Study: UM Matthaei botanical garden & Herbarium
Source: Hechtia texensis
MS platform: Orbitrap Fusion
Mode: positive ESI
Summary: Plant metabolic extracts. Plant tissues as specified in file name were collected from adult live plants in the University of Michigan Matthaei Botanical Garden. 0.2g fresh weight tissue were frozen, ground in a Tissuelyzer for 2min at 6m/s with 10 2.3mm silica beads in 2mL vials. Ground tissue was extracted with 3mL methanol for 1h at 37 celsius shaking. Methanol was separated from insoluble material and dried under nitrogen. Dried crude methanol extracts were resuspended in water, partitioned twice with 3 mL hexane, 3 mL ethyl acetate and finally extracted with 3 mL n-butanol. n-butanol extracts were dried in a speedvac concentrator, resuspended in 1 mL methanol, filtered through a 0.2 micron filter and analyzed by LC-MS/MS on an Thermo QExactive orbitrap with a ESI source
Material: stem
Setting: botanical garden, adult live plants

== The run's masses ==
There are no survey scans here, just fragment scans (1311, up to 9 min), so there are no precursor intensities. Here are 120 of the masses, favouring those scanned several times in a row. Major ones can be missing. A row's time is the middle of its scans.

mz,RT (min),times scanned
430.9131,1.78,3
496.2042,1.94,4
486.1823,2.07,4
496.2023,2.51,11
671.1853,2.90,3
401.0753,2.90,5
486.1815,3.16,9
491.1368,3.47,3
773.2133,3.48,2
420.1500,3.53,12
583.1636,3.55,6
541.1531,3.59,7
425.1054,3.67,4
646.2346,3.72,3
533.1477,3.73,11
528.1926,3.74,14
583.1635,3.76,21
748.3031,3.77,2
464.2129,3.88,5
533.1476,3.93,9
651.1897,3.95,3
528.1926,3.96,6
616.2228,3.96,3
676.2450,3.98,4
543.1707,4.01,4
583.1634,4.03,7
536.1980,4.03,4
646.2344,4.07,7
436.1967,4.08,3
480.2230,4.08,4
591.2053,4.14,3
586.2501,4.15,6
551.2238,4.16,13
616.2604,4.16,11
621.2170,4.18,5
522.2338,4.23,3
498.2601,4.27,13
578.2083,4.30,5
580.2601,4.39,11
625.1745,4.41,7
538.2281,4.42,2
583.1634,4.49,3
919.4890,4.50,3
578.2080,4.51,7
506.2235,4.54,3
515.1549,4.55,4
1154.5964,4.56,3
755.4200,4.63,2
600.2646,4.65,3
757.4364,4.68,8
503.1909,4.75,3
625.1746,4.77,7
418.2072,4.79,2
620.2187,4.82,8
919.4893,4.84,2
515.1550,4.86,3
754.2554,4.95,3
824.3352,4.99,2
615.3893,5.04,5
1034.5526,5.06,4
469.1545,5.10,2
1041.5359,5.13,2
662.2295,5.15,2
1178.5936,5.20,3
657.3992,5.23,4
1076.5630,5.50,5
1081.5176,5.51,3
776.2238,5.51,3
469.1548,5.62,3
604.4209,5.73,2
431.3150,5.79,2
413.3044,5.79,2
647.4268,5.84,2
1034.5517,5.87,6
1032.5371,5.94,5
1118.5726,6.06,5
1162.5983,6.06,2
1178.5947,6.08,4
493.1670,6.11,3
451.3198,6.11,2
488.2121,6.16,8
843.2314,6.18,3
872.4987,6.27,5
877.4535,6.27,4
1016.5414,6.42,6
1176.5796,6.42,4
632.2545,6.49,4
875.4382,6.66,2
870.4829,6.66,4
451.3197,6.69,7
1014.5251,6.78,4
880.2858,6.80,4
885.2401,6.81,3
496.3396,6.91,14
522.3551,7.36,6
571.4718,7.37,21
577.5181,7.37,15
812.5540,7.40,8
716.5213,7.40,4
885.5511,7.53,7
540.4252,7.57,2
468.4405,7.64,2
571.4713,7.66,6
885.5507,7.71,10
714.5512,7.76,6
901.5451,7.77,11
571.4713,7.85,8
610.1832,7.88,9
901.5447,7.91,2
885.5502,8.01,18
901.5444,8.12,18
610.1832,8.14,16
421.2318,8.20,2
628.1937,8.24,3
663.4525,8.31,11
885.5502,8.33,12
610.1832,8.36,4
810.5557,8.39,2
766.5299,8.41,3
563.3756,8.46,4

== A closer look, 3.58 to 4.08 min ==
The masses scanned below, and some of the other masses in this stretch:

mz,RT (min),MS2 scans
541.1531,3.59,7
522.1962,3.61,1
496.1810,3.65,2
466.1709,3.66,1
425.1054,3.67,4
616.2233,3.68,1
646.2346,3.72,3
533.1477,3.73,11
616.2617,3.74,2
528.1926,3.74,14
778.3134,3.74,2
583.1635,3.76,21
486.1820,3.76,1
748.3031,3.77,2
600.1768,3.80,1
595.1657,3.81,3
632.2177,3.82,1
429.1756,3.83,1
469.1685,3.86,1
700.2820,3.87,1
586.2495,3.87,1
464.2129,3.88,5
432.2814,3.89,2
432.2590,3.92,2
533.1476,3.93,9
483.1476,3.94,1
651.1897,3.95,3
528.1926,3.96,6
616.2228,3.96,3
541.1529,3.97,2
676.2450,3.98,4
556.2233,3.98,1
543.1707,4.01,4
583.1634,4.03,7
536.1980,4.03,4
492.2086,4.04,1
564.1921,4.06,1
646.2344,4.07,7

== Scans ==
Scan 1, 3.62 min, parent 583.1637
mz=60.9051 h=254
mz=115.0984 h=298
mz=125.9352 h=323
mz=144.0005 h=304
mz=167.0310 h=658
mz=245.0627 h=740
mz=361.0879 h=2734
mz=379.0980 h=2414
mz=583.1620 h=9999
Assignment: Composition C24H32NaO15+; not identified further. A better scan would help confirm this.
Candidates for C24H32O15 [M+Na]+, with the chance of each: COc1cc(C=CC(=O)OC2C(O)C(CO)OC2(CO)OC2OC(COC(C)=O)C(O)C(O)C2O)ccc1O 7% | COc1cc(C=CC(=O)OCC2OC(CO)(OC3OC(COC(C)=O)C(O)C(O)C3O)C(O)C2O)ccc1O 5% | COc1cc(C=CC(=O)OC2C(O)C(CO)OC2(COC(C)=O)OC2OC(CO)C(O)C(O)C2O)ccc1O 4% | something else 84%
Peak assignments: 167.0310: C6H8NaO4+ | 245.0627: C8H14NaO7+ | 361.0879: C16H18NaO8+ | 583.1620: precursor

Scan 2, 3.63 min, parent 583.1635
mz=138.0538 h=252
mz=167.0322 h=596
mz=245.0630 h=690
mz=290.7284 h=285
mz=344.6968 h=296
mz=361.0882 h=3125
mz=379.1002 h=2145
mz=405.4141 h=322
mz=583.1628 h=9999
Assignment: Tentatively COc1cc(C=CC(=O)OC2C(O)C(CO)OC2(CO)OC2OC(COC(C)=O)C(O)C(O)C2O)ccc1O or a related isomer (C24H32O15, [M+Na]+). Class: Cinnamic acids and derivatives.
Candidates for C24H32O15 [M+Na]+, with the chance of each: COc1cc(C=CC(=O)OC2C(O)C(CO)OC2(CO)OC2OC(COC(C)=O)C(O)C(O)C2O)ccc1O 18% | COc1cc(C=CC(=O)OCC2OC(CO)(OC3OC(COC(C)=O)C(O)C(O)C3O)C(O)C2O)ccc1O 9% | COc1cc(C=CC(=O)OC2C(O)C(CO)OC2(CO)OC2OC(CO)C(O)C(O)C2OC(C)=O)ccc1O (in silico) 6% | something else 67%
Peak assignments: 167.0322: C6H8NaO4+ | 245.0630: C8H14NaO7+ | 361.0882: C16H18NaO8+ | 379.1002: C16H20NaO9+ | 583.1628: precursor

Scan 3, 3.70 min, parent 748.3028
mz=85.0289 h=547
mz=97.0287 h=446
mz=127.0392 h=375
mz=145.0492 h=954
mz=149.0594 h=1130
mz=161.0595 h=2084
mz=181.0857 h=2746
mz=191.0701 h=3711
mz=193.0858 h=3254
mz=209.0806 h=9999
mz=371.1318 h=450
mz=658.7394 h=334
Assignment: C33H50NO18+; most likely C33H46O18 as [M+NH4]+. No structure assigned.
Peak assignments: 85.0289: C4H5O2+ | 97.0287: C5H5O2+ | 145.0492: C6H9O4+ | 149.0594: C9H9O2+ | 161.0595: C10H9O2+ | 181.0857: C10H13O3+ | 191.0701: C11H11O3+ | 193.0858: C11H13O3+ | 209.0806: C11H13O4+

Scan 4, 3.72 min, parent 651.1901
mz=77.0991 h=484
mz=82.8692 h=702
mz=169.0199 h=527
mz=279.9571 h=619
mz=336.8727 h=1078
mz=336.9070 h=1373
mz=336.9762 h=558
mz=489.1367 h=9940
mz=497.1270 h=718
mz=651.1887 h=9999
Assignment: Composition C28H36NaO16+; not identified further.
Peak assignments: 489.1367: C22H26NaO11+ | 651.1887: precursor

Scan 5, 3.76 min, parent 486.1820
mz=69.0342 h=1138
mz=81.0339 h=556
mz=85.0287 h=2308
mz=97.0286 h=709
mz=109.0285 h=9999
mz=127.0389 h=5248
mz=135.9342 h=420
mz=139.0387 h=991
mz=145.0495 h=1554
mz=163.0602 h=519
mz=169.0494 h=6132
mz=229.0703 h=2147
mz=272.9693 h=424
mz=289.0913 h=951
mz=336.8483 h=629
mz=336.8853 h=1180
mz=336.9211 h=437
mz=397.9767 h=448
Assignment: C18H32NO14+; most likely C18H28O14 as [M+NH4]+. No structure assigned.
Peak assignments: 69.0342: C4H5O+ | 81.0339: C5H5O+ | 85.0287: C4H5O2+ | 97.0286: C5H5O2+ | 109.0285: C6H5O2+ | 127.0389: C6H7O3+ | 139.0387: C7H7O3+ | 145.0495: C6H9O4+ | 163.0602: C6H11O5+ | 169.0494: C8H9O4+ | 229.0703: C10H13O6+ | 289.0913: C12H17O8+

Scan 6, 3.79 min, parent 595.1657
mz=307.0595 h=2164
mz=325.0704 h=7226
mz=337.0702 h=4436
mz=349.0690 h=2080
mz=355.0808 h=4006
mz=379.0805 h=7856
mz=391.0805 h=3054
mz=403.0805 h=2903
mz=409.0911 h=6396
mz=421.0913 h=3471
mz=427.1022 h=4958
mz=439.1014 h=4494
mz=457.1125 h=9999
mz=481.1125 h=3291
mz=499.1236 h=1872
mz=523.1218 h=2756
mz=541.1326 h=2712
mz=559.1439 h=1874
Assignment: Putatively Vicenin 2 (C27H30O15, [M+H]+): O=c1cc(-c2ccc(O)cc2)oc2c(C3OC(CO)C(O)C(O)C3O)c(O)c(C3OC(CO)C(O)C(O)C3O)c(O)c12 Regioisomers cannot be ruled out by MS2. Belongs to Phenylpropanoids and polyketides / Flavonoids.
Peak assignments: 307.0595: C18H11O5+ | 325.0704: C18H13O6+ | 337.0702: C19H13O6+ | 355.0808: C19H15O7+ | 427.1022: C22H19O9+ | 457.1125: C23H21O10+ | 481.1125: C25H21O10+ | 499.1236: C25H23O11+ | 523.1218: C27H23O11+ | 541.1326: C27H25O12+ | 559.1439: C27H27O13+

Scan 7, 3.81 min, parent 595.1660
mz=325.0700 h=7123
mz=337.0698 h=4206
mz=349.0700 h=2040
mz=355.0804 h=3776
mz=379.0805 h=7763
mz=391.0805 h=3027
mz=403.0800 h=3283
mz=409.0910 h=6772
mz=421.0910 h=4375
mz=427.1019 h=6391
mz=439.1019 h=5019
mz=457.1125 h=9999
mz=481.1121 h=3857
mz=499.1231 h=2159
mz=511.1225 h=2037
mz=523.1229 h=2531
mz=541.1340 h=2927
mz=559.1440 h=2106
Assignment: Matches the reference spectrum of Vicenin 2. Formula C27H30O15, ion [M+H]+, structure O=c1cc(-c2ccc(O)cc2)oc2c(C3OC(CO)C(O)C(O)C3O)c(O)c(C3OC(CO)C(O)C(O)C3O)c(O)c12. Class: Flavonoids.
Peak assignments: 325.0700: C18H13O6+ | 337.0698: C19H13O6+ | 355.0804: C19H15O7+ | 427.1019: C22H19O9+ | 457.1125: C23H21O10+ | 481.1121: C25H21O10+ | 499.1231: C25H23O11+ | 511.1225: C26H23O11+ | 523.1229: C27H23O11+ | 541.1340: C27H25O12+ | 559.1440: C27H27O13+

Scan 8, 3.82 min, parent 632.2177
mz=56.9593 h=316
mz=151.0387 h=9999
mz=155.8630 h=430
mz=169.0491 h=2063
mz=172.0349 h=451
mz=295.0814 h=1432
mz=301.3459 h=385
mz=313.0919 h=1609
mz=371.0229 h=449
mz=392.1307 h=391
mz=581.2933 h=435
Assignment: C27H38NO16+; most likely C27H34O16 as [M+NH4]+. No structure assigned. Class: Tannins.
Peak assignments: 151.0387: C8H7O3+ | 169.0491: C8H9O4+ | 295.0814: C14H15O7+ | 313.0919: C14H17O8+ | 371.0229: C14H11O12+

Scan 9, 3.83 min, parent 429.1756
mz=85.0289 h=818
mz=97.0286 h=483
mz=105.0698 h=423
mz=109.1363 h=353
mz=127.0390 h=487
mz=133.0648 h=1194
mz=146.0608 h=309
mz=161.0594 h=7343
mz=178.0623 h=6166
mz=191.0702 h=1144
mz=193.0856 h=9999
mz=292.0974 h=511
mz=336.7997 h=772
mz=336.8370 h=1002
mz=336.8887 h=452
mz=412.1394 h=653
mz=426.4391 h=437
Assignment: Composition C20H29O10+; not identified further.
Candidates for C20H30O11 [M+H-H2O]+, with the chance of each: COc1cc(C=CCO)cc(OC)c1OC(CO)COC1OC(CO)C(O)C(O)C1O 12% | something else 88%
Peak assignments: 85.0289: C4H5O2+ | 97.0286: C5H5O2+ | 105.0698: C8H9+ | 127.0390: C6H7O3+ | 133.0648: C9H9O+ | 161.0594: C10H9O2+ | 178.0623: C10H10O3+• | 191.0702: C11H11O3+ | 193.0856: C11H13O3+

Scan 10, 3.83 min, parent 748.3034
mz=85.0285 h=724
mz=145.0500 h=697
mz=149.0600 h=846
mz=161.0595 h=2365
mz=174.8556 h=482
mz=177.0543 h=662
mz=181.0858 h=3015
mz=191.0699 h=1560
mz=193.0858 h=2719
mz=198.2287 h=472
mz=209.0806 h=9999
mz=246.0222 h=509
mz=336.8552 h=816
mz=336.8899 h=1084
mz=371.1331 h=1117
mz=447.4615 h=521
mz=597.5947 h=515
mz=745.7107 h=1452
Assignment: C33H50NO18+; most likely C33H46O18 as [M+NH4]+. No structure assigned.
Peak assignments: 85.0285: C4H5O2+ | 145.0500: C6H9O4+ | 149.0600: C9H9O2+ | 161.0595: C10H9O2+ | 177.0543: C10H9O3+ | 181.0858: C10H13O3+ | 191.0699: C11H11O3+ | 193.0858: C11H13O3+ | 209.0806: C11H13O4+ | 371.1331: C17H23O9+

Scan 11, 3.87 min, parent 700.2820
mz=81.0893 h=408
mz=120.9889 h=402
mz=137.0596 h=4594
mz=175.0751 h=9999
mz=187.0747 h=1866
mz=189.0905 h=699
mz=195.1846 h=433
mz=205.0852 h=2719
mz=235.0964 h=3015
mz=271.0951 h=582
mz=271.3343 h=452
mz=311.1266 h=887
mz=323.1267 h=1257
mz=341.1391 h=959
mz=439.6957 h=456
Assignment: Putatively Pinoresinol diglucoside (C32H42O16, [M+NH4]+): COc1cc(C2OCC3C(c4ccc(OC5OC(CO)C(O)C(O)C5O)c(OC)c4)OCC23)ccc1OC1OC(CO)C(O)C(O)C1O A positional isomer or stereoisomer could give the same spectrum. Compound class: Lignans, neolignans and related compounds / Lignan glycosides.
Peak assignments: 137.0596: C8H9O2+ | 175.0751: C11H11O2+ | 187.0747: C12H11O2+ | 189.0905: C12H13O2+ | 205.0852: C12H13O3+ | 235.0964: C13H15O4+ | 311.1266: C19H19O4+ | 323.1267: C20H19O4+ | 341.1391: C20H21O5+

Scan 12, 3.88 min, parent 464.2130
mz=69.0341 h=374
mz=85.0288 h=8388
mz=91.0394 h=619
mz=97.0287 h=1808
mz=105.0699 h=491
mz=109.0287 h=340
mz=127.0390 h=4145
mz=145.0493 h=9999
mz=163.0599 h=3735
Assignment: C20H34NO11+; most likely C20H30O11 as [M+NH4]+. No structure assigned. Class: Organooxygen compounds.
Candidates for C20H30O11 [M+NH4]+, with the chance of each: OCC1OC(OCC2OC(OCCc3ccccc3)C(O)C(O)C2O)C(O)C(O)C1O 13% | Phenethyl sophoroside, OCC1OC(OC2C(OCCc3ccccc3)OC(CO)C(O)C2O)C(O)C(O)C1O 7% | something else 80%
Peak assignments: 85.0288: C4H5O2+ | 91.0394: C3H7O3+ | 97.0287: C5H5O2+ | 105.0699: C8H9+ | 127.0390: C6H7O3+ | 145.0493: C6H9O4+ | 163.0599: C6H11O5+

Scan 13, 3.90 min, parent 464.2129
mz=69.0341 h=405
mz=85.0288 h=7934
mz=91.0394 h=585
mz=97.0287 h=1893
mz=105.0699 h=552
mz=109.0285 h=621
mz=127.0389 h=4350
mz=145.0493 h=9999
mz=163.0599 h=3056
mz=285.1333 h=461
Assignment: C20H34NO11+; most likely C20H30O11 as [M+NH4]+. No structure assigned. Class: Organooxygen compounds.
Candidates for C20H30O11 [M+NH4]+, with the chance of each: OCC1OC(OCC2OC(OCCc3ccccc3)C(O)C(O)C2O)C(O)C(O)C1O 13% | Phenethyl sophoroside, OCC1OC(OC2C(OCCc3ccccc3)OC(CO)C(O)C2O)C(O)C(O)C1O 7% | something else 80%
Peak assignments: 69.0341: C4H5O+ | 85.0288: C4H5O2+ | 91.0394: C3H7O3+ | 97.0287: C5H5O2+ | 105.0699: C8H9+ | 109.0285: C6H5O2+ | 127.0389: C6H7O3+ | 145.0493: C6H9O4+ | 163.0599: C6H11O5+ | 285.1333: C14H21O6+

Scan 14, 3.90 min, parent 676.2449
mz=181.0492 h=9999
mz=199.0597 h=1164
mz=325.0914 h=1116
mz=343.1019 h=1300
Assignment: C29H42NO17+; most likely C29H38O17 as [M+NH4]+. No structure assigned. Class: Tannins.
Peak assignments: 181.0492: C9H9O4+ | 199.0597: C9H11O5+ | 325.0914: C15H17O8+ | 343.1019: C15H19O9+

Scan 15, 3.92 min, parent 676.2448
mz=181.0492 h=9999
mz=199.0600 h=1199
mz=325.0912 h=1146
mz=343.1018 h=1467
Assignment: C29H42NO17+; most likely C29H38O17 as [M+NH4]+. No structure assigned. Class: Tannins.
Peak assignments: 181.0492: C9H9O4+ | 199.0600: C9H11O5+ | 325.0912: C15H17O8+ | 343.1018: C15H19O9+

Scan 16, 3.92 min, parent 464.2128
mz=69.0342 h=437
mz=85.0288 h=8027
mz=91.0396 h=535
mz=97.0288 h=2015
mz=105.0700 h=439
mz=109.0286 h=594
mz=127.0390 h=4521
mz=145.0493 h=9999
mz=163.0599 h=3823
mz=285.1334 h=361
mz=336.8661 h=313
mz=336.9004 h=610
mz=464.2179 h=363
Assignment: C20H34NO11+; most likely C20H30O11 as [M+NH4]+. No structure assigned. Class: Organooxygen compounds.
Candidates for C20H30O11 [M+NH4]+, with the chance of each: OCC1OC(OCC2OC(OCCc3ccccc3)C(O)C(O)C2O)C(O)C(O)C1O 13% | Phenethyl sophoroside, OCC1OC(OC2C(OCCc3ccccc3)OC(CO)C(O)C2O)C(O)C(O)C1O 7% | something else 80%
Peak assignments: 69.0342: C4H5O+ | 85.0288: C4H5O2+ | 91.0396: C3H7O3+ | 97.0288: C5H5O2+ | 105.0700: C8H9+ | 109.0286: C6H5O2+ | 127.0390: C6H7O3+ | 145.0493: C6H9O4+ | 163.0599: C6H11O5+ | 464.2179: precursor

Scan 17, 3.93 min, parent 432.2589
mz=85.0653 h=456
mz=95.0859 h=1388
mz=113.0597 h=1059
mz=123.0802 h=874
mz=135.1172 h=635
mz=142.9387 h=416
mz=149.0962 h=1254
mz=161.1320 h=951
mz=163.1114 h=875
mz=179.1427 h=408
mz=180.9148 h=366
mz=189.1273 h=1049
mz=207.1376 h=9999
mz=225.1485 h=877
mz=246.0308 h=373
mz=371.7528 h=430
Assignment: C21H38NO8+; most likely C21H34O8 as [M+NH4]+. No structure assigned.
Peak assignments: 85.0653: C5H9O+ | 95.0859: C7H11+ | 113.0597: C6H9O2+ | 123.0802: C8H11O+ | 135.1172: C10H15+ | 149.0962: C10H13O+ | 161.1320: C12H17+ | 163.1114: C11H15O+ | 179.1427: C12H19O+ | 189.1273: C13H17O+ | 207.1376: C13H19O2+ | 225.1485: C13H21O3+

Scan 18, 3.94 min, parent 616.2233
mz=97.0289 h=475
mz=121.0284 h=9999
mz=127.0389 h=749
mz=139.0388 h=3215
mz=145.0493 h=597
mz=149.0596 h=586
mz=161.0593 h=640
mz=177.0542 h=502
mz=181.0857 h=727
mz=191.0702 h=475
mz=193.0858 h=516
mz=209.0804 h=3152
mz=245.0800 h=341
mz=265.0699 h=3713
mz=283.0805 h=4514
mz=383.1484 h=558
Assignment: C27H38NO15+; most likely C27H34O15 as [M+NH4]+. No structure assigned.
Peak assignments: 97.0289: C5H5O2+ | 121.0284: C7H5O2+ | 127.0389: C6H7O3+ | 139.0388: C7H7O3+ | 145.0493: C6H9O4+ | 149.0596: C9H9O2+ | 161.0593: C10H9O2+ | 177.0542: C10H9O3+ | 181.0857: C10H13O3+ | 191.0702: C11H11O3+ | 193.0858: C11H13O3+ | 209.0804: C11H13O4+ | 265.0699: C13H13O6+ | 283.0805: C13H15O7+

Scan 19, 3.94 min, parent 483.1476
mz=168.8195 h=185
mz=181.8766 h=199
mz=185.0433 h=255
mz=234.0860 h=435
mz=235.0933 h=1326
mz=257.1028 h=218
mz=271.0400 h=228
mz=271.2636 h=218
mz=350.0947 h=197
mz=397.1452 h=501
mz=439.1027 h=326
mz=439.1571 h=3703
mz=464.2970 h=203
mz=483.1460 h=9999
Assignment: C20H28NaO12+; most likely C20H28O12 as [M+Na]+. No structure assigned.
Candidates for C20H28O12 [M+Na]+, with the chance of each: COc1cc(CCCO)cc(OC)c1OC1OC(COC(=O)CC(=O)O)C(O)C(O)C1O (in silico) 15% | something else 85%
Peak assignments: 234.0860: C11H15NaO4+• | 235.0933: C11H16NaO4+ | 257.1028: C12H17O6+ | 397.1452: C17H26NaO9+ | 439.1571: C19H28NaO10+ | 483.1460: precursor

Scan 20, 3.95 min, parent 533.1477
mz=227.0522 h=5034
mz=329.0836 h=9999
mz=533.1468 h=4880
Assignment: Tentatively CC(=O)OCC1OC(OC2(COC(C)=O)OC(CO)C(O)C2O)C(OC(C)=O)C(O)C1OC(C)=O or a related isomer (C20H30O15, [M+Na]+). Class: Carboxylic acids and derivatives.
Candidates for C20H30O15 [M+Na]+, with the chance of each: CC(=O)OCC1OC(OC2(COC(C)=O)OC(CO)C(O)C2O)C(OC(C)=O)C(O)C1OC(C)=O 11% | CC(=O)OCC1OC(OC2(COC(C)=O)OC(CO)C(O)C2O)C(OC(C)=O)C(OC(C)=O)C1O 11% | something else 78%
Peak assignments: 227.0522: C8H12NaO6+ | 329.0836: C12H18NaO9+ | 533.1468: precursor

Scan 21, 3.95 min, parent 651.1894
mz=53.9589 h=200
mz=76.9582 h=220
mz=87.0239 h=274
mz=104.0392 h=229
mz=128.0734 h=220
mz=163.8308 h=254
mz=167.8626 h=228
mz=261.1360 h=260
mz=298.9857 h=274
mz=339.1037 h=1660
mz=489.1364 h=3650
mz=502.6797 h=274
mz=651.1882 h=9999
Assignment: Composition C28H36NaO16+; not identified further.
Peak assignments: 339.1037: C14H20NaO8+ | 489.1364: C22H26NaO11+ | 651.1882: precursor

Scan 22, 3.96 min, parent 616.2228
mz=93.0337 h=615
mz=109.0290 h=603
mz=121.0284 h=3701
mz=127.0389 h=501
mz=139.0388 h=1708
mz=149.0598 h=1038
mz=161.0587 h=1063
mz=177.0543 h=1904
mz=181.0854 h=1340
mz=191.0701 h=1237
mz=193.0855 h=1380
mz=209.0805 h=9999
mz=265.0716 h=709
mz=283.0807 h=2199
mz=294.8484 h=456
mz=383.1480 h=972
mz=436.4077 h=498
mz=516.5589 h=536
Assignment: C27H38NO15+; most likely C27H34O15 as [M+NH4]+. No structure assigned.
Candidates for C27H34O15 [M+NH4]+, with the chance of each: Pentaacetyl geniposide, COC(=O)C1=COC(OC2OC(COC(C)=O)C(OC(C)=O)C(OC(C)=O)C2OC(C)=O)C2C(COC(C)=O)=CCC12 35% | something else 65%
Peak assignments: 93.0337: C6H5O+ | 109.0290: C6H5O2+ | 121.0284: C7H5O2+ | 127.0389: C6H7O3+ | 139.0388: C7H7O3+ | 149.0598: C9H9O2+ | 177.0543: C10H9O3+ | 181.0854: C10H13O3+ | 191.0701: C11H11O3+ | 193.0855: C11H13O3+ | 209.0805: C11H13O4+ | 265.0716: C13H13O6+ | 283.0807: C13H15O7+

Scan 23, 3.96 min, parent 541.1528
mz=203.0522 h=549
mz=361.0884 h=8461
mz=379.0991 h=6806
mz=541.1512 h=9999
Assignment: Likely Sibiricose A5, COc1cc(C=CC(=O)OC2C(O)C(CO)OC2(CO)OC2OC(CO)C(O)C(O)C2O)ccc1O or a close isomer (C22H30O14, [M+Na]+). Class: Cinnamic acids and derivatives.
Candidates for C22H30O14 [M+Na]+, with the chance of each: Sibiricose A5, COc1cc(C=CC(=O)OC2C(O)C(CO)OC2(CO)OC2OC(CO)C(O)C(O)C2O)ccc1O 8% | COc1cc(C=CC(=O)OCC2OC(CO)(OC3OC(CO)C(O)C(O)C3O)C(O)C2O)ccc1O 4% | something else 88%
Peak assignments: 203.0522: C6H12NaO6+ | 361.0884: C16H18NaO8+ | 379.0991: C16H20NaO9+ | 541.1512: precursor

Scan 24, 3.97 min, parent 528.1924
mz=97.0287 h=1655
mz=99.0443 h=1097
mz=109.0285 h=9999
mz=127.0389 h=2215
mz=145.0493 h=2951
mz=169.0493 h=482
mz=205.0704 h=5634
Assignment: Appears at about the same time as scan 20, and the two masses fit one molecule, C20H30O15, as [M+Na]+ there and [M+NH4]+ here. Going by this scan only: Tentatively CC(=O)OCC1OC(OC2(COC(C)=O)OC(CO)C(O)C2O)C(OC(C)=O)C(OC(C)=O)C1O or a related isomer (C20H30O15, [M+NH4]+). Class: Carboxylic acids and derivatives.
Candidates for C20H30O15 [M+NH4]+, with the chance of each: CC(=O)OCC1OC(OC2(COC(C)=O)OC(CO)C(O)C2O)C(OC(C)=O)C(OC(C)=O)C1O 22% | CC(=O)OC1C(OC2(CO)OC(CO)C(OC(C)=O)C2OC(C)=O)OC(CO)C(O)C1OC(C)=O 5% | CC(=O)OCC1OC(OC2OC(COC(C)=O)C(OC(C)=O)C(OC(C)=O)C2O)C(O)C(O)C1O 4% | something else 69%
Peak assignments: 97.0287: C5H5O2+ | 99.0443: C5H7O2+ | 109.0285: C6H5O2+ | 127.0389: C6H7O3+ | 145.0493: C6H9O4+ | 169.0493: C8H9O4+ | 205.0704: C8H13O6+

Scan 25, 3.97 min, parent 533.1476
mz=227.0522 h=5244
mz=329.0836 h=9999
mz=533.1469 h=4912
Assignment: Tentatively CC(=O)OCC1OC(OC2(COC(C)=O)OC(CO)C(O)C2O)C(OC(C)=O)C(O)C1OC(C)=O or a related isomer (C20H30O15, [M+Na]+). Class: Carboxylic acids and derivatives.
Candidates for C20H30O15 [M+Na]+, with the chance of each: CC(=O)OCC1OC(OC2(COC(C)=O)OC(CO)C(O)C2O)C(OC(C)=O)C(O)C1OC(C)=O 11% | CC(=O)OCC1OC(OC2(COC(C)=O)OC(CO)C(O)C2O)C(OC(C)=O)C(OC(C)=O)C1O 11% | something else 78%
Peak assignments: 227.0522: C8H12NaO6+ | 329.0836: C12H18NaO9+ | 533.1469: precursor

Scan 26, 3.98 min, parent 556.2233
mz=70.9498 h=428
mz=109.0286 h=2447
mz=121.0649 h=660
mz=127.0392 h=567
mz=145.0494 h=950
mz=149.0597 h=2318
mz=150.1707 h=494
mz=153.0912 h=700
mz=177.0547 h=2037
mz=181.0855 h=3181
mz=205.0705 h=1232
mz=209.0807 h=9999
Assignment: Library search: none. No confident formula. Fragments with one fitting formula: 127.0392 C6H7O3+, 121.0649 C8H9O+, 109.0286 C6H5O2+.

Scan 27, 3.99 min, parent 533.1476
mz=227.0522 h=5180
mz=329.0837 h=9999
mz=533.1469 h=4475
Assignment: Tentatively CC(=O)OCC1OC(OC2(COC(C)=O)OC(CO)C(O)C2O)C(OC(C)=O)C(O)C1OC(C)=O or a related isomer (C20H30O15, [M+Na]+). Class: Carboxylic acids and derivatives.
Candidates for C20H30O15 [M+Na]+, with the chance of each: CC(=O)OCC1OC(OC2(COC(C)=O)OC(CO)C(O)C2O)C(OC(C)=O)C(O)C1OC(C)=O 11% | CC(=O)OCC1OC(OC2(COC(C)=O)OC(CO)C(O)C2O)C(OC(C)=O)C(OC(C)=O)C1O 11% | something else 78%
Peak assignments: 227.0522: C8H12NaO6+ | 329.0837: C12H18NaO9+ | 533.1469: precursor

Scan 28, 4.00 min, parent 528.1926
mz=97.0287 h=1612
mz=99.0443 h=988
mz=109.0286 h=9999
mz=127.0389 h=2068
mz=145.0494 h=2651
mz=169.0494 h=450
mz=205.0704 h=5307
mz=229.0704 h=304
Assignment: Appears at about the same time as scan 20, and together they fit one molecule, C20H30O15, as [M+Na]+ there and [M+NH4]+ here. Going by this scan only: Tentatively CC(=O)OCC1OC(OC2(COC(C)=O)OC(CO)C(O)C2O)C(OC(C)=O)C(OC(C)=O)C1O or a related isomer (C20H30O15, [M+NH4]+). Class: Carboxylic acids and derivatives.
Candidates for C20H30O15 [M+NH4]+, with the chance of each: CC(=O)OCC1OC(OC2(COC(C)=O)OC(CO)C(O)C2O)C(OC(C)=O)C(OC(C)=O)C1O 22% | CC(=O)OC1C(OC2(CO)OC(CO)C(OC(C)=O)C2OC(C)=O)OC(CO)C(O)C1OC(C)=O 5% | CC(=O)OCC1OC(OC2OC(COC(C)=O)C(OC(C)=O)C(OC(C)=O)C2O)C(O)C(O)C1O 4% | something else 69%
Peak assignments: 97.0287: C5H5O2+ | 99.0443: C5H7O2+ | 109.0286: C6H5O2+ | 127.0389: C6H7O3+ | 145.0494: C6H9O4+ | 169.0494: C8H9O4+ | 205.0704: C8H13O6+

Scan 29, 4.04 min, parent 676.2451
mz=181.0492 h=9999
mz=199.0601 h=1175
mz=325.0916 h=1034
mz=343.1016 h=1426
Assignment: C29H42NO17+; most likely C29H38O17 as [M+NH4]+. No structure assigned. Class: Tannins.
Peak assignments: 181.0492: C9H9O4+ | 199.0601: C9H11O5+ | 325.0916: C15H17O8+ | 343.1016: C15H19O9+

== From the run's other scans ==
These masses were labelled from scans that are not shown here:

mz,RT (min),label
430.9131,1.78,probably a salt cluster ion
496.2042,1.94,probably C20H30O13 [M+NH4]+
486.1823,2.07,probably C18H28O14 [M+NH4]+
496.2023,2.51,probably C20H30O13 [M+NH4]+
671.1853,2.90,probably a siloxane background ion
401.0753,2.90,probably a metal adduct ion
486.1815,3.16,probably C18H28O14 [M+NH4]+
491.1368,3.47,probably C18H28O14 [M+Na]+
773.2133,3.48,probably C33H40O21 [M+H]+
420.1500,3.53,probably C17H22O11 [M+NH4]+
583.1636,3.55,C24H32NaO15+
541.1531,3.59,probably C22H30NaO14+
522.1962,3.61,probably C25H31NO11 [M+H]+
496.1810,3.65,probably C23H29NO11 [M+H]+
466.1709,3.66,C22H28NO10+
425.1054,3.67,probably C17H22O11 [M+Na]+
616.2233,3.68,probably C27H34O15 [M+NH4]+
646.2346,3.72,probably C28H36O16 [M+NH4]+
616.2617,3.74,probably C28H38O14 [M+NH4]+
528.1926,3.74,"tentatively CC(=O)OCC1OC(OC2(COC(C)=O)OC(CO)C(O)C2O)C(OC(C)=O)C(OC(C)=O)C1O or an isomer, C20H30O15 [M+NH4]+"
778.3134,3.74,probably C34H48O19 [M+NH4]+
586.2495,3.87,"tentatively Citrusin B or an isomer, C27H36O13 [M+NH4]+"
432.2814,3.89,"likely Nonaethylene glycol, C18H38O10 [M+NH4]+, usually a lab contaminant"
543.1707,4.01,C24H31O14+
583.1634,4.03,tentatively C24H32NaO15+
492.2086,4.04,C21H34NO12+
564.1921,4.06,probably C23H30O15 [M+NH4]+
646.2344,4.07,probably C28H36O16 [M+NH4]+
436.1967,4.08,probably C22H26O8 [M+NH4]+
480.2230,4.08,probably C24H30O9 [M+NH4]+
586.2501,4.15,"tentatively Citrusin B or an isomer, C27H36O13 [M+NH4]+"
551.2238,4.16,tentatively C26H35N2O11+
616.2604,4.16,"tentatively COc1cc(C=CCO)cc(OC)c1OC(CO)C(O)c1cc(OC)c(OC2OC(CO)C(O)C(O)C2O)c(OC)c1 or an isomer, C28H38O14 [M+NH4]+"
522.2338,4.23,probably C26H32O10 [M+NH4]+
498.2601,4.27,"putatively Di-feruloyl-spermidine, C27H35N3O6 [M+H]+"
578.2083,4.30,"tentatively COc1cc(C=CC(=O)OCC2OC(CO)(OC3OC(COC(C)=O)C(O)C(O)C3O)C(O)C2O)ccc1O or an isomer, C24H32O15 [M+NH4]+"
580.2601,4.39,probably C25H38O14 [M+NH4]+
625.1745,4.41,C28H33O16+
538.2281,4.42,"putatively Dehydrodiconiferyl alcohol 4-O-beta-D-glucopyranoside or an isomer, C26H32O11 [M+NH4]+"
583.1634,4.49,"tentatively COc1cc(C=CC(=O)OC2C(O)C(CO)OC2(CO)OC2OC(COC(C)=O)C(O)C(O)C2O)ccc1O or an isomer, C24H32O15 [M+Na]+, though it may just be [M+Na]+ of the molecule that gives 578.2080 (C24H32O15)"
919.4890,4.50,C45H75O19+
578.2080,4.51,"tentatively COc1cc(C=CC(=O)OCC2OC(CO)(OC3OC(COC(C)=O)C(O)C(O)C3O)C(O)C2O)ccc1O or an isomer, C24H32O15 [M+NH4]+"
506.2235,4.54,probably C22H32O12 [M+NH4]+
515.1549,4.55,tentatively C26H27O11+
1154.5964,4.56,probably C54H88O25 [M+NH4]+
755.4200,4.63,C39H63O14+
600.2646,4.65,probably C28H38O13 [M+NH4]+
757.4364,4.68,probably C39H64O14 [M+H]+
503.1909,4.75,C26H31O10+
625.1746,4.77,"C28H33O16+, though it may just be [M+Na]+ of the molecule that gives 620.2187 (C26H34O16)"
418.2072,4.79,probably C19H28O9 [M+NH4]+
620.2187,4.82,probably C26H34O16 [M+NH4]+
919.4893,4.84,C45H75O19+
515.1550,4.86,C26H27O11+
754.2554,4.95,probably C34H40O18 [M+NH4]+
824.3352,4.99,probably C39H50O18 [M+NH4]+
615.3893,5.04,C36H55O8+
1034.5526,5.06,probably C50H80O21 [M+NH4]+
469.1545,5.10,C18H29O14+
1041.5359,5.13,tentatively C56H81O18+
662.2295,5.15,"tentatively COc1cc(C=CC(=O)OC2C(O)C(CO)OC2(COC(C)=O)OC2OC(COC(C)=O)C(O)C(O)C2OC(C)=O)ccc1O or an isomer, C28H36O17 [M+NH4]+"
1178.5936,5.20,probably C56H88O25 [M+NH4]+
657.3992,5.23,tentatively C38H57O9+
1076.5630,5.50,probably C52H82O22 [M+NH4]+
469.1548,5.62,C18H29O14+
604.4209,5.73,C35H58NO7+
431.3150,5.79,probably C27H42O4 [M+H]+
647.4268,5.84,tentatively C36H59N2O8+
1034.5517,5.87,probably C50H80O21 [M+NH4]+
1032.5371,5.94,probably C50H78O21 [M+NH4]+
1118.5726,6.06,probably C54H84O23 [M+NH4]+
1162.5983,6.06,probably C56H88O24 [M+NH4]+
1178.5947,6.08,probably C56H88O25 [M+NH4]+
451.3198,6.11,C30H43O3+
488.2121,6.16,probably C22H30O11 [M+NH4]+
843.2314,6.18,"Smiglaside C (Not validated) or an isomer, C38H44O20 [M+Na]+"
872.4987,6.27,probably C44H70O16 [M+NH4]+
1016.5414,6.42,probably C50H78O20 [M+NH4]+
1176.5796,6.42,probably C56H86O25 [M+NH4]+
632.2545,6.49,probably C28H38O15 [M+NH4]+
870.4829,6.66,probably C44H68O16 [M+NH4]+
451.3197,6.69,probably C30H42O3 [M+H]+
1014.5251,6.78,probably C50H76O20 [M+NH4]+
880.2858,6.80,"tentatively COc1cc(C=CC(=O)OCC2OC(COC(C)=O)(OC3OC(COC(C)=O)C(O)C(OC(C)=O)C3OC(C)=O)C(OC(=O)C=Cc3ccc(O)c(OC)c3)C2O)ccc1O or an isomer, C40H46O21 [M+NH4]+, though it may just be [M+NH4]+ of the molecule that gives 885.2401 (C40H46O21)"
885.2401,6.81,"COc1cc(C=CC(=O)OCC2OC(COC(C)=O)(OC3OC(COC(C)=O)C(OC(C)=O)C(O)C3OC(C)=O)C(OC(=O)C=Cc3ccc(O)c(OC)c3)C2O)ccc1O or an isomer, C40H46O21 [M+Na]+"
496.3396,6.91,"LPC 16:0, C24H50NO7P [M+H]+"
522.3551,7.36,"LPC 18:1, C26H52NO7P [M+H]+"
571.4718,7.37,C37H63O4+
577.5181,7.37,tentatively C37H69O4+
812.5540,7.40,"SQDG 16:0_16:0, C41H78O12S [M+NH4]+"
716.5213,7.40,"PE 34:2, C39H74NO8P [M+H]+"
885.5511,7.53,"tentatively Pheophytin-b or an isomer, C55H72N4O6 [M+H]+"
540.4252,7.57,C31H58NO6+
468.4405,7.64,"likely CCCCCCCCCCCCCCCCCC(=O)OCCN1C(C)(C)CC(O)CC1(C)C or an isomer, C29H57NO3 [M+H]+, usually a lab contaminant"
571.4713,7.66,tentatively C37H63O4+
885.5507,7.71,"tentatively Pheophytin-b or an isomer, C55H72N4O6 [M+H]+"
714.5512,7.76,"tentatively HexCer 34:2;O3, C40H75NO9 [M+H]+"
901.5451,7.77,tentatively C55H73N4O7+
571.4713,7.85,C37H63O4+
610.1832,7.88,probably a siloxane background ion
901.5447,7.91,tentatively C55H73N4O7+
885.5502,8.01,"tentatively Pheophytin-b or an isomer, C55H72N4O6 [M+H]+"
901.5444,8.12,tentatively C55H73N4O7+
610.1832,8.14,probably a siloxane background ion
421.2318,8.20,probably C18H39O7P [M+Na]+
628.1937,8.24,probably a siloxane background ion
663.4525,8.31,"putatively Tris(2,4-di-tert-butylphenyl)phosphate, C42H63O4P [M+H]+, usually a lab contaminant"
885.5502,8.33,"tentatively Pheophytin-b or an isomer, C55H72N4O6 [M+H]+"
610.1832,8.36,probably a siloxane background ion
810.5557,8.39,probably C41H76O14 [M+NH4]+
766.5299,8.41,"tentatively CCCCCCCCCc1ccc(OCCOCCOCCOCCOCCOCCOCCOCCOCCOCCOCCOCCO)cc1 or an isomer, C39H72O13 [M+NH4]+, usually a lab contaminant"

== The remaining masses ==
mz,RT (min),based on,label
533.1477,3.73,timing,probably [M+Na]+ of the molecule that gives 528.1926 (C20H30O15)
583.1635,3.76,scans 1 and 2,"tentatively COc1cc(C=CC(=O)OC2C(O)C(CO)OC2(CO)OC2OC(COC(C)=O)C(O)C(O)C2O)ccc1O or an isomer, C24H32O15 [M+Na]+"
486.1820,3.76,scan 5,probably C18H28O14 [M+NH4]+
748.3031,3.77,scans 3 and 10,probably C33H46O18 [M+NH4]+
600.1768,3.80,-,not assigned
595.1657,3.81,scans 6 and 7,"putatively Vicenin 2, C27H30O15 [M+H]+"
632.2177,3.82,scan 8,probably C27H34O16 [M+NH4]+
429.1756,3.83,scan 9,C20H29O10+
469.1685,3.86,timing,probably [M+Na]+ of the molecule that gives 464.2129 (C20H30O11)
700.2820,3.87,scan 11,"putatively Pinoresinol diglucoside or an isomer, C32H42O16 [M+NH4]+"
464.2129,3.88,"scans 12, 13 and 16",probably C20H30O11 [M+NH4]+
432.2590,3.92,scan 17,probably C21H34O8 [M+NH4]+
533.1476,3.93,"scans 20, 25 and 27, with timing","tentatively CC(=O)OCC1OC(OC2(COC(C)=O)OC(CO)C(O)C2O)C(OC(C)=O)C(O)C1OC(C)=O or an isomer, C20H30O15 [M+Na]+, though it may just be [M+Na]+ of the molecule that gives 528.1926 (C20H30O15)"
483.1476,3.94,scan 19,probably C20H28O12 [M+Na]+
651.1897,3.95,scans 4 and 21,C28H36NaO16+
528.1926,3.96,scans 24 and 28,"tentatively CC(=O)OCC1OC(OC2(COC(C)=O)OC(CO)C(O)C2O)C(OC(C)=O)C(OC(C)=O)C1O or an isomer, C20H30O15 [M+NH4]+"
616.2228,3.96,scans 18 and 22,probably C27H34O15 [M+NH4]+
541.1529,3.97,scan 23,"likely Sibiricose A5 or an isomer, C22H30O14 [M+Na]+"
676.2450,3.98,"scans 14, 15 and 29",probably C29H38O17 [M+NH4]+
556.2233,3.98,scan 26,not assigned
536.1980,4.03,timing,probably [M+NH4]+ of the molecule that gives 541.1529 (likely Sibiricose A5 or an isomer)
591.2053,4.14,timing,probably [M+Na]+ of the molecule that gives 586.2501 (tentatively Citrusin B or an isomer)
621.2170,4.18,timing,probably [M+Na]+ of the molecule that gives 616.2604 (C28H38O14)
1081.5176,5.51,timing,probably [M+Na]+ of the molecule that gives 1076.5630 (C52H82O22)
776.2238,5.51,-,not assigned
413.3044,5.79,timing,probably [M+H-H2O]+ of the molecule that gives 431.3150 (C27H42O4)
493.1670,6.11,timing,probably [M+Na]+ of the molecule that gives 488.2121 (C22H30O11)
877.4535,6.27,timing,probably [M+Na]+ of the molecule that gives 872.4987 (C44H70O16)
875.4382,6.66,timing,probably [M+Na]+ of the molecule that gives 870.4829 (C44H68O16)
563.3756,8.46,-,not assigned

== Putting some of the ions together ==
- At 3.74 min, 2 masses probably come from one molecule, tentatively CC(=O)OCC1OC(OC2(COC(C)=O)OC(CO)C(O)C2O)C(OC(C)=O)C(OC(C)=O)C1O or an isomer (C20H30O15): 528.1926 [M+NH4]+ and 533.1477 [M+Na]+.
- At 3.88 min, 2 masses probably come from one molecule, C20H30O11: 464.2129 [M+NH4]+ and 469.1685 [M+Na]+.
- At 3.97 min, 2 masses probably come from one molecule, likely Sibiricose A5 or an isomer (C22H30O14): 541.1529 [M+Na]+ and 536.1980 [M+NH4]+.
- At 4.15 min, 2 masses probably come from one molecule, tentatively Citrusin B or an isomer (C27H36O13): 586.2501 [M+NH4]+ and 591.2053 [M+Na]+.
- At 4.16 min, 2 masses probably come from one molecule, tentatively COc1cc(C=CCO)cc(OC)c1OC(CO)C(O)c1cc(OC)c(OC2OC(CO)C(O)C(O)C2O)c(OC)c1 or an isomer (C28H38O14): 616.2604 [M+NH4]+ and 621.2170 [M+Na]+.
- At 5.50 min, 2 masses probably come from one molecule, C52H82O22: 1076.5630 [M+NH4]+ and 1081.5176 [M+Na]+.
- At 5.79 min, 2 masses probably come from one molecule, C27H42O4: 431.3150 [M+H]+ and 413.3044 [M+H-H2O]+.
- At 6.16 min, 2 masses probably come from one molecule, C22H30O11: 488.2121 [M+NH4]+ and 493.1670 [M+Na]+.
- At 6.27 min, 2 masses probably come from one molecule, C44H70O16: 872.4987 [M+NH4]+ and 877.4535 [M+Na]+.
- At 6.66 min, 2 masses probably come from one molecule, C44H68O16: 870.4829 [M+NH4]+ and 875.4382 [M+Na]+.